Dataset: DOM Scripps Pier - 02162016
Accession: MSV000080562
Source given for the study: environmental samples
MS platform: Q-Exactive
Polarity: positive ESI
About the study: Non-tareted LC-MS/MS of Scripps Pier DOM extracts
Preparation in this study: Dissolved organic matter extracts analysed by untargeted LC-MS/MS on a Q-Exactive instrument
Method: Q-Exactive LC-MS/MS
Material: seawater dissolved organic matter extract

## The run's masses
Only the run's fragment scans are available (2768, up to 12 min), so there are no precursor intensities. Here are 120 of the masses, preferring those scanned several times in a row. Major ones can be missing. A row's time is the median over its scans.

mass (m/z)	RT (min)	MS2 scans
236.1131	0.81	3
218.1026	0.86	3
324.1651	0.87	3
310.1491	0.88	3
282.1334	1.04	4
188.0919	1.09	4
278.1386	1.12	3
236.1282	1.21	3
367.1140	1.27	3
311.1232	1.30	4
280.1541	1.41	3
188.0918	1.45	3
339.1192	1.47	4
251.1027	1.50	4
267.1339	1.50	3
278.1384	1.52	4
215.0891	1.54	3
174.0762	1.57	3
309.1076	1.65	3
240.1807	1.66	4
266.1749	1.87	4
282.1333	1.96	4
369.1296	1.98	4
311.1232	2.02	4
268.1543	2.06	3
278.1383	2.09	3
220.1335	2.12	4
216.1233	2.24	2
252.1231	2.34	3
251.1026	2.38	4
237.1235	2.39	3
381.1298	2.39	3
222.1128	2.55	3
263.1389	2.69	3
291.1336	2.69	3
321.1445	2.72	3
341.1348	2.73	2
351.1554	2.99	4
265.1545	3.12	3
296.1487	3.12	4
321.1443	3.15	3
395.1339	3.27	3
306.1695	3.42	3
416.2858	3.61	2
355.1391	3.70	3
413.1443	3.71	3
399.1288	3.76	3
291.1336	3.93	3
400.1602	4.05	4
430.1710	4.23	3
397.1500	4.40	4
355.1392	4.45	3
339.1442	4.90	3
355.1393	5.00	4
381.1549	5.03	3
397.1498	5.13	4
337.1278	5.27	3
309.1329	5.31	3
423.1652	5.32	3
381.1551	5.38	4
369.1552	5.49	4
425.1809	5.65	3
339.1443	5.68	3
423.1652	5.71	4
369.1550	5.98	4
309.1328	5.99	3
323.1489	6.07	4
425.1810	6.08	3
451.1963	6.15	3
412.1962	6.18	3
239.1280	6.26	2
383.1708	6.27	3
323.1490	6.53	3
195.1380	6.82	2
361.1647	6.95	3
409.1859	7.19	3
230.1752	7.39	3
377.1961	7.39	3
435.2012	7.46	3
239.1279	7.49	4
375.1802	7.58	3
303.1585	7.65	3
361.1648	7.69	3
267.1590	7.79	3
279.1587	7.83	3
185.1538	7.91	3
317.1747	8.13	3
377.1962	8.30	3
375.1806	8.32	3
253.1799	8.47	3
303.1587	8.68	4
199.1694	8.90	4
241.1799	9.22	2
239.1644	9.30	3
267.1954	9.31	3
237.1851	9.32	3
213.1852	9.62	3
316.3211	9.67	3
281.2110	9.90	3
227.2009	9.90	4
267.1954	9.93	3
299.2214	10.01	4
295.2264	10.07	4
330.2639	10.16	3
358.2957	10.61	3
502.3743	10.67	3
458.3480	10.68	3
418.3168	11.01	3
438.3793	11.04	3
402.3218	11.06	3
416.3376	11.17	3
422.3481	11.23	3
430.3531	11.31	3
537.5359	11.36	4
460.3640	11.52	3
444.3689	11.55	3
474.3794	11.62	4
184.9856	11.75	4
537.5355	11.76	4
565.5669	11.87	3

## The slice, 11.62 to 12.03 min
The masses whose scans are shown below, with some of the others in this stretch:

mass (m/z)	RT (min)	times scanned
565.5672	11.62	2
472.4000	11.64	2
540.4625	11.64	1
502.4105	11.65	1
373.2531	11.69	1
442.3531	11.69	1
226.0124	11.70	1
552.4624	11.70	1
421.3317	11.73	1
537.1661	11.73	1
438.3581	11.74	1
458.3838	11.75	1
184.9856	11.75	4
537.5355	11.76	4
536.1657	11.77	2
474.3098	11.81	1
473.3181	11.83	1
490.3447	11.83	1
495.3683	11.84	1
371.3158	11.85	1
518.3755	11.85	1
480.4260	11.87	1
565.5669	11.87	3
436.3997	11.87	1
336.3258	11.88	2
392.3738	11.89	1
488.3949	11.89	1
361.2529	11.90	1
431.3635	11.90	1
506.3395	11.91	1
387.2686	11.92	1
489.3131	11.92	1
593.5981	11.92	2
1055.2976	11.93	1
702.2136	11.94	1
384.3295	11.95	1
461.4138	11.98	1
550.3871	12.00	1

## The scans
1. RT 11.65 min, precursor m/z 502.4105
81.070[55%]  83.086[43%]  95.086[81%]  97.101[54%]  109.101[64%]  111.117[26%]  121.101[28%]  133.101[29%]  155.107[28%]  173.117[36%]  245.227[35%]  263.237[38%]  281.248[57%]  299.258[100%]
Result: Composition C28H56NO6+; not identified further.
Assigned peaks: m/z 81.070 C6H9+ | m/z 83.086 C6H11+ | m/z 95.086 C7H11+ | m/z 97.101 C7H13+ | m/z 109.101 C8H13+ | m/z 111.117 C8H15+ | m/z 121.101 C9H13+ | m/z 133.101 C10H13+ | m/z 155.107 C9H15O2+ | m/z 173.117 C9H17O3+ | m/z 245.227 C18H29+ | m/z 263.237 C18H31O+ | m/z 281.248 C18H33O2+ | m/z 299.258 C18H35O3+

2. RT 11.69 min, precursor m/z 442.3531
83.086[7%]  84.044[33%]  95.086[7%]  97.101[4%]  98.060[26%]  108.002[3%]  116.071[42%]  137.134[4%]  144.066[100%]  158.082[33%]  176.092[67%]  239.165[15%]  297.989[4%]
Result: Composition C25H48NO5+; not identified further. Class: Carboxylic acids and derivatives.
Assigned peaks: m/z 83.086 C6H11+ | m/z 84.044 C4H6NO+ | m/z 95.086 C7H11+ | m/z 97.101 C7H13+ | m/z 98.060 C5H8NO+ | m/z 116.071 C5H10NO2+ | m/z 137.134 C10H17+ | m/z 144.066 C6H10NO3+ | m/z 158.082 C7H12NO3+ | m/z 176.092 C7H14NO4+ | m/z 239.165 C14H23O3+

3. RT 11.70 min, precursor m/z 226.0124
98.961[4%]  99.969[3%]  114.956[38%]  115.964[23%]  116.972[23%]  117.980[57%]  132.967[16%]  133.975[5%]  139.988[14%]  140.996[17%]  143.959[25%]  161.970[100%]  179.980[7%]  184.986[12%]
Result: Likely inorganic or metal-containing ion.

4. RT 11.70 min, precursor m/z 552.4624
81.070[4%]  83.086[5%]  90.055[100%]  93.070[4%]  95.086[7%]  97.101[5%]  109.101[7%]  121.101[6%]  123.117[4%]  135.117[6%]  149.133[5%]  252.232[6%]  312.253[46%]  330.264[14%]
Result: Composition C33H62NO5+; not identified further. Class: Carboxylic acids and derivatives.
Assigned peaks: m/z 81.070 C6H9+ | m/z 83.086 C6H11+ | m/z 90.055 C3H8NO2+ | m/z 93.070 C7H9+ | m/z 95.086 C7H11+ | m/z 97.101 C7H13+ | m/z 109.101 C8H13+ | m/z 121.101 C9H13+ | m/z 123.117 C9H15+ | m/z 135.117 C10H15+ | m/z 149.133 C11H17+ | m/z 252.232 C16H30NO+ | m/z 312.253 C18H34NO3+ | m/z 330.264 C18H36NO4+

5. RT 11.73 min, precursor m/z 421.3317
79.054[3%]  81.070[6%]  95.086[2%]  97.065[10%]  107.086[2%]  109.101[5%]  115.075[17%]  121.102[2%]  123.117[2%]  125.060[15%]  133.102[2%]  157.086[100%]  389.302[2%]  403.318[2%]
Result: Composition C26H45O4+; not identified further.
Assigned peaks: m/z 81.070 C6H9+ | m/z 97.065 C6H9O+ | m/z 109.101 C8H13+ | m/z 115.075 C6H11O2+ | m/z 125.060 C7H9O2+ | m/z 157.086 C8H13O3+

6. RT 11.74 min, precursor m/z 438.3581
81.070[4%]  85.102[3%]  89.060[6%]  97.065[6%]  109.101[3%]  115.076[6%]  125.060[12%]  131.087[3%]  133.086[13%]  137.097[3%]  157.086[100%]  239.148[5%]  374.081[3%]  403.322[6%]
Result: Composition C26H48NO4+; not identified further.
Assigned peaks: m/z 81.070 C6H9+ | m/z 97.065 C6H9O+ | m/z 115.076 C6H11O2+ | m/z 125.060 C7H9O2+ | m/z 157.086 C8H13O3+ | m/z 403.322 C26H43O3+ loss of H2O + NH3

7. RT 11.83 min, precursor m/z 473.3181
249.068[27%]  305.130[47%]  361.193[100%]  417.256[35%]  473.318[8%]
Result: C29H46O3P+; most likely C29H45O3P as [M+H]+. No structure assigned.
Assigned peaks: m/z 249.068 C13H14O3P+ | m/z 305.130 C17H22O3P+ | m/z 361.193 C21H30O3P+ | m/z 417.256 C25H38O3P+ loss of C4H8 | m/z 473.318 C29H46O3P+ precursor
Structure candidates for C29H45O3P [M+H]+, most likely first: 0.25 CC(C)(C)c1ccc(OP(C)(=O)Oc2ccc(C(C)(C)C)cc2C(C)(C)C)c(C(C)(C)C)c1 | 0.14 bis(2,4-ditert-butylphenyl) methyl phosphite, COP(Oc1ccc(C(C)(C)C)cc1C(C)(C)C)Oc1ccc(C(C)(C)C)cc1C(C)(C)C | 0.11 Cc1cc(C(C)(C)C)c(OP(O)Oc2ccc(C(C)(C)C)cc2C(C)(C)C)c(C(C)(C)C)c1 | 0.50 none of these

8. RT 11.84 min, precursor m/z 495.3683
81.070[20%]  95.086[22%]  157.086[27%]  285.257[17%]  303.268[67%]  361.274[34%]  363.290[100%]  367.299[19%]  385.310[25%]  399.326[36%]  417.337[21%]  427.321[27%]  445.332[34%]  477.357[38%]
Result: Composition C29H51O6+; not identified further.
Assigned peaks: m/z 81.070 C6H9+ | m/z 95.086 C7H11+ | m/z 157.086 C8H13O3+ | m/z 285.257 C21H33+ | m/z 303.268 C21H35O+ | m/z 361.274 C23H37O3+ | m/z 363.290 C23H39O3+ | m/z 367.299 C26H39O+ | m/z 385.310 C26H41O2+ | m/z 399.326 C27H43O2+ | m/z 417.337 C27H45O3+ loss of C2H6O3 | m/z 427.321 C28H43O3+ | m/z 445.332 C28H45O4+ | m/z 477.357 C29H49O5+ loss of H2O

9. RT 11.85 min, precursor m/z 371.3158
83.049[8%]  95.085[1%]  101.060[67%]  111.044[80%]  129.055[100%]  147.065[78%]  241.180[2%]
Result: Putatively Di(2-ethylhexyl) adipate (C22H42O4, [M+H]+): O=C(CCCCC(=O)OCC(CC)CCCC)OCC(CC)CCCC.
Assigned peaks: m/z 83.049 C5H7O+ | m/z 101.060 C5H9O2+ | m/z 111.044 C6H7O2+ | m/z 129.055 C6H9O3+ | m/z 147.065 C6H11O4+ | m/z 241.180 C14H25O3+ (piece *C(=O)CCCCC(=O)OCC(CC)CCCC)

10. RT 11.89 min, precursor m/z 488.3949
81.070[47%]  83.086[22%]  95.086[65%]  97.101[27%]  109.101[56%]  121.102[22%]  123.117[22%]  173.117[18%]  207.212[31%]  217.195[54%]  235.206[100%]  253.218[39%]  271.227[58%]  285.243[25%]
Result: C27H54NO6+; most likely C27H50O6 as [M+NH4]+. No structure assigned.
Assigned peaks: m/z 81.070 C6H9+ | m/z 83.086 C6H11+ | m/z 95.086 C7H11+ | m/z 97.101 C7H13+ | m/z 109.101 C8H13+ | m/z 121.102 C9H13+ | m/z 123.117 C9H15+ | m/z 173.117 C9H17O3+ | m/z 217.195 C16H25+ | m/z 235.206 C16H27O+ | m/z 271.227 C16H31O3+ | m/z 285.243 C17H33O3+

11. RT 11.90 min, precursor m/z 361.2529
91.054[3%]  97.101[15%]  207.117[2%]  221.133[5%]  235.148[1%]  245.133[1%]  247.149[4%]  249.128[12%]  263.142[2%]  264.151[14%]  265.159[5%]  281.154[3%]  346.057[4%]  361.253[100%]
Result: Tentative formulas, best first: C26H33O+, score 0.84. Assuming C26H33O+: fragments: 265.159 C19H21O+, 249.128 C18H17O+, 247.149 C19H19+, 245.133 C19H17+, 235.148 C18H19+, 221.133 C17H17+, 207.117 C16H15+, 97.101 C7H13+, 91.054 C7H7+.

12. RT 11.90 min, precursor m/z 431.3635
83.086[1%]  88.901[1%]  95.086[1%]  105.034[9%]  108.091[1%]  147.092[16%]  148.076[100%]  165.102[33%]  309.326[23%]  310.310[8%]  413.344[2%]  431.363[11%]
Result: C27H47N2O2+; most likely C27H46N2O2 as [M+H]+. No structure assigned.
Assigned peaks: m/z 105.034 C7H5O+ | m/z 147.092 C9H11N2+ | m/z 148.076 C9H10NO+ | m/z 165.102 C9H13N2O+ | m/z 431.363 C27H47N2O2+ precursor

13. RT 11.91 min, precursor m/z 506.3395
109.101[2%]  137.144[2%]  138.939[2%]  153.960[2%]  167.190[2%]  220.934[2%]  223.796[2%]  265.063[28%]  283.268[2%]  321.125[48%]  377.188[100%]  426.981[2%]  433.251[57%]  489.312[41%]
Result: [M+NH4]+ of C29H45O4P; best candidate, uncertain: bis(2,4-ditert-butylphenyl) methyl phosphate, COP(=O)(Oc1ccc(C(C)(C)C)cc1C(C)(C)C)Oc1ccc(C(C)(C)C)cc1C(C)(C)C.
Assigned peaks: m/z 265.063 C13H14O4P+ | m/z 321.125 C17H22O4P+ | m/z 377.188 C21H30O4P+ | m/z 433.251 C25H38O4P+ loss of C4H11N | m/z 489.312 C29H46O4P+ loss of NH3
Structure candidates for C29H45O4P [M+NH4]+, most likely first: 0.64 bis(2,4-ditert-butylphenyl) methyl phosphate, COP(=O)(Oc1ccc(C(C)(C)C)cc1C(C)(C)C)Oc1ccc(C(C)(C)C)cc1C(C)(C)C | 0.36 none of these

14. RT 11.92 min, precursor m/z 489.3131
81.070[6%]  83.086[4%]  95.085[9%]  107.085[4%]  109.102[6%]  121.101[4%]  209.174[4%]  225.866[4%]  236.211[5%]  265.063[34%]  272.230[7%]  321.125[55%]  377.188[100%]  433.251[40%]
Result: Appears at about the same time as scan 13, and together they fit one molecule, C29H45O4P, as [M+NH4]+ there and [M+H]+ here. So this ion is probably C29H46O4P+.
Assigned peaks: m/z 81.070 C6H9+ | m/z 83.086 C6H11+ | m/z 95.085 C7H11+ | m/z 107.085 C8H11+ | m/z 109.102 C8H13+ | m/z 121.101 C9H13+ | m/z 265.063 C13H14O4P+ | m/z 321.125 C17H22O4P+ | m/z 377.188 C21H30O4P+ | m/z 433.251 C25H38O4P+ loss of C4H8
Structure candidates for C29H45O4P [M+H]+, most likely first: 0.16 bis(2,4-ditert-butylphenyl) methyl phosphate, COP(=O)(Oc1ccc(C(C)(C)C)cc1C(C)(C)C)Oc1ccc(C(C)(C)C)cc1C(C)(C)C | 0.84 none of these

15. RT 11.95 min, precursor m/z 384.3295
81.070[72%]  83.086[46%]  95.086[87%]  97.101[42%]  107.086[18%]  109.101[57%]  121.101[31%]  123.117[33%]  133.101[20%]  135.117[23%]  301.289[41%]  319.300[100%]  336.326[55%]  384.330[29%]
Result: C23H46NOS+; most likely C23H45NOS as [M+H]+. No structure assigned.
Assigned peaks: m/z 81.070 C6H9+ | m/z 83.086 C6H11+ | m/z 95.086 C7H11+ | m/z 97.101 C7H13+ | m/z 107.086 C8H11+ | m/z 109.101 C8H13+ | m/z 121.101 C9H13+ | m/z 123.117 C9H15+ | m/z 133.101 C10H13+ | m/z 135.117 C10H15+ | m/z 301.289 C22H37+ | m/z 319.300 C22H39O+ | m/z 336.326 C22H42NO+ loss of CH4S | m/z 384.330 C23H46NOS+ precursor

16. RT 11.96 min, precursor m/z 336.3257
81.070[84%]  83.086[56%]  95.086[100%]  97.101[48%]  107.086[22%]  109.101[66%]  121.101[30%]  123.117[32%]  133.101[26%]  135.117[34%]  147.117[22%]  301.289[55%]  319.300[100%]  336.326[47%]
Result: Composition C22H42NO+; not identified further.
Assigned peaks: m/z 81.070 C6H9+ | m/z 83.086 C6H11+ | m/z 95.086 C7H11+ | m/z 97.101 C7H13+ | m/z 107.086 C8H11+ | m/z 109.101 C8H13+ | m/z 121.101 C9H13+ | m/z 123.117 C9H15+ | m/z 133.101 C10H13+ | m/z 135.117 C10H15+ | m/z 147.117 C11H15+ | m/z 301.289 C22H37+ loss of H2O + NH3 | m/z 319.300 C22H39O+ loss of NH3 | m/z 336.326 C22H42NO+ precursor

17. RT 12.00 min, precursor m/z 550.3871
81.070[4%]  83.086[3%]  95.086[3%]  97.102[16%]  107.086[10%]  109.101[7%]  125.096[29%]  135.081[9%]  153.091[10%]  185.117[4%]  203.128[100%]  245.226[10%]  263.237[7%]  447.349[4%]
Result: Ion formula probably C30H57KNO5+. This ion alone may not settle the call.
Assigned peaks: m/z 97.102 C7H13+ | m/z 107.086 C8H11+ | m/z 109.101 C8H13+ | m/z 125.096 C8H13O+ | m/z 135.081 C9H11O+ | m/z 153.091 C9H13O2+ | m/z 203.128 C10H19O4+ | m/z 245.226 C18H29+ | m/z 263.237 C18H31O+

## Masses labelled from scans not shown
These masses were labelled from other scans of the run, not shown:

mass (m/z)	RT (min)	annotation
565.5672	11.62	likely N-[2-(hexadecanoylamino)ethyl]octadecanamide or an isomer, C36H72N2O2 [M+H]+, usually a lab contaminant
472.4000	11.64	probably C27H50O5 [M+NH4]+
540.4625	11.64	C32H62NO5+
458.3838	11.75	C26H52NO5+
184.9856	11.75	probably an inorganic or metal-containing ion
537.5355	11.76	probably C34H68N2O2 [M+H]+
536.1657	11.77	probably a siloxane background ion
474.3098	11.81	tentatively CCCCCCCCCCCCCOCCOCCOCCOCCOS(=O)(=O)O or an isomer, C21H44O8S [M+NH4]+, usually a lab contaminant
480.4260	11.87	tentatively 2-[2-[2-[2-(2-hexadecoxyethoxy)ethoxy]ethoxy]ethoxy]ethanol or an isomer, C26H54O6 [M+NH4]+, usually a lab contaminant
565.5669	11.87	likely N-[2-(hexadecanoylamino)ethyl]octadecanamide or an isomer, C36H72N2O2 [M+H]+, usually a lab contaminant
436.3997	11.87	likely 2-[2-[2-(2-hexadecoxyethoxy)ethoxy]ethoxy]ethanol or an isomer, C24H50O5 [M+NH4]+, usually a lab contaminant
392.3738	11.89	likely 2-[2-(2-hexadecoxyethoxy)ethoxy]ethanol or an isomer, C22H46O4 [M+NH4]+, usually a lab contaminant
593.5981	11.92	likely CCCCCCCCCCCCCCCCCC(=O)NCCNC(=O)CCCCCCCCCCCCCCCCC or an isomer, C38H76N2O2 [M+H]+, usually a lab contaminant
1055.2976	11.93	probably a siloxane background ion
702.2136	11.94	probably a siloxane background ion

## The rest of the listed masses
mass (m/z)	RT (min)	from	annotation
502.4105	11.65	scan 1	C28H56NO6+
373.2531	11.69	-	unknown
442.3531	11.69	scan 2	C25H48NO5+
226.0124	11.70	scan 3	probably an inorganic or metal-containing ion
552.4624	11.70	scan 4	C33H62NO5+
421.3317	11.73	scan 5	C26H45O4+
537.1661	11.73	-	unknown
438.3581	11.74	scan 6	C26H48NO4+
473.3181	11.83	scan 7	probably C29H45O3P [M+H]+
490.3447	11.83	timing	probably [M+NH4]+ of the molecule that gives 473.3181 (C29H45O3P)
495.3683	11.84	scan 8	C29H51O6+
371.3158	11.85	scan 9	putatively Di(2-ethylhexyl) adipate, C22H42O4 [M+H]+, usually a lab contaminant
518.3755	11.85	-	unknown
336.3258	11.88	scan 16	C22H42NO+
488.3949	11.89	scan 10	probably C27H50O6 [M+NH4]+
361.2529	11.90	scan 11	unknown
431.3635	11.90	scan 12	probably C27H46N2O2 [M+H]+
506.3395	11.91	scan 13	tentatively bis(2,4-ditert-butylphenyl) methyl phosphate, C29H45O4P [M+NH4]+, usually a lab contaminant
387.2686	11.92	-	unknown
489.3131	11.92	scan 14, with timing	probably [M+H]+ of the molecule that gives 506.3395 (tentatively bis(2,4-ditert-butylphenyl) methyl phosphate), usually a lab contaminant
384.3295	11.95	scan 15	probably C23H45NOS [M+H]+
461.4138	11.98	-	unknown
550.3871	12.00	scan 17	tentatively C30H57KNO5+

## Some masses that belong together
- At 11.83 min, 2 masses probably come from one molecule, C29H45O3P: 473.3181 [M+H]+ and 490.3447 [M+NH4]+.
- At 11.91 min, 2 masses probably come from one molecule, tentatively bis(2,4-ditert-butylphenyl) methyl phosphate (C29H45O4P), usually a lab contaminant: 506.3395 [M+NH4]+ and 489.3131 [M+H]+.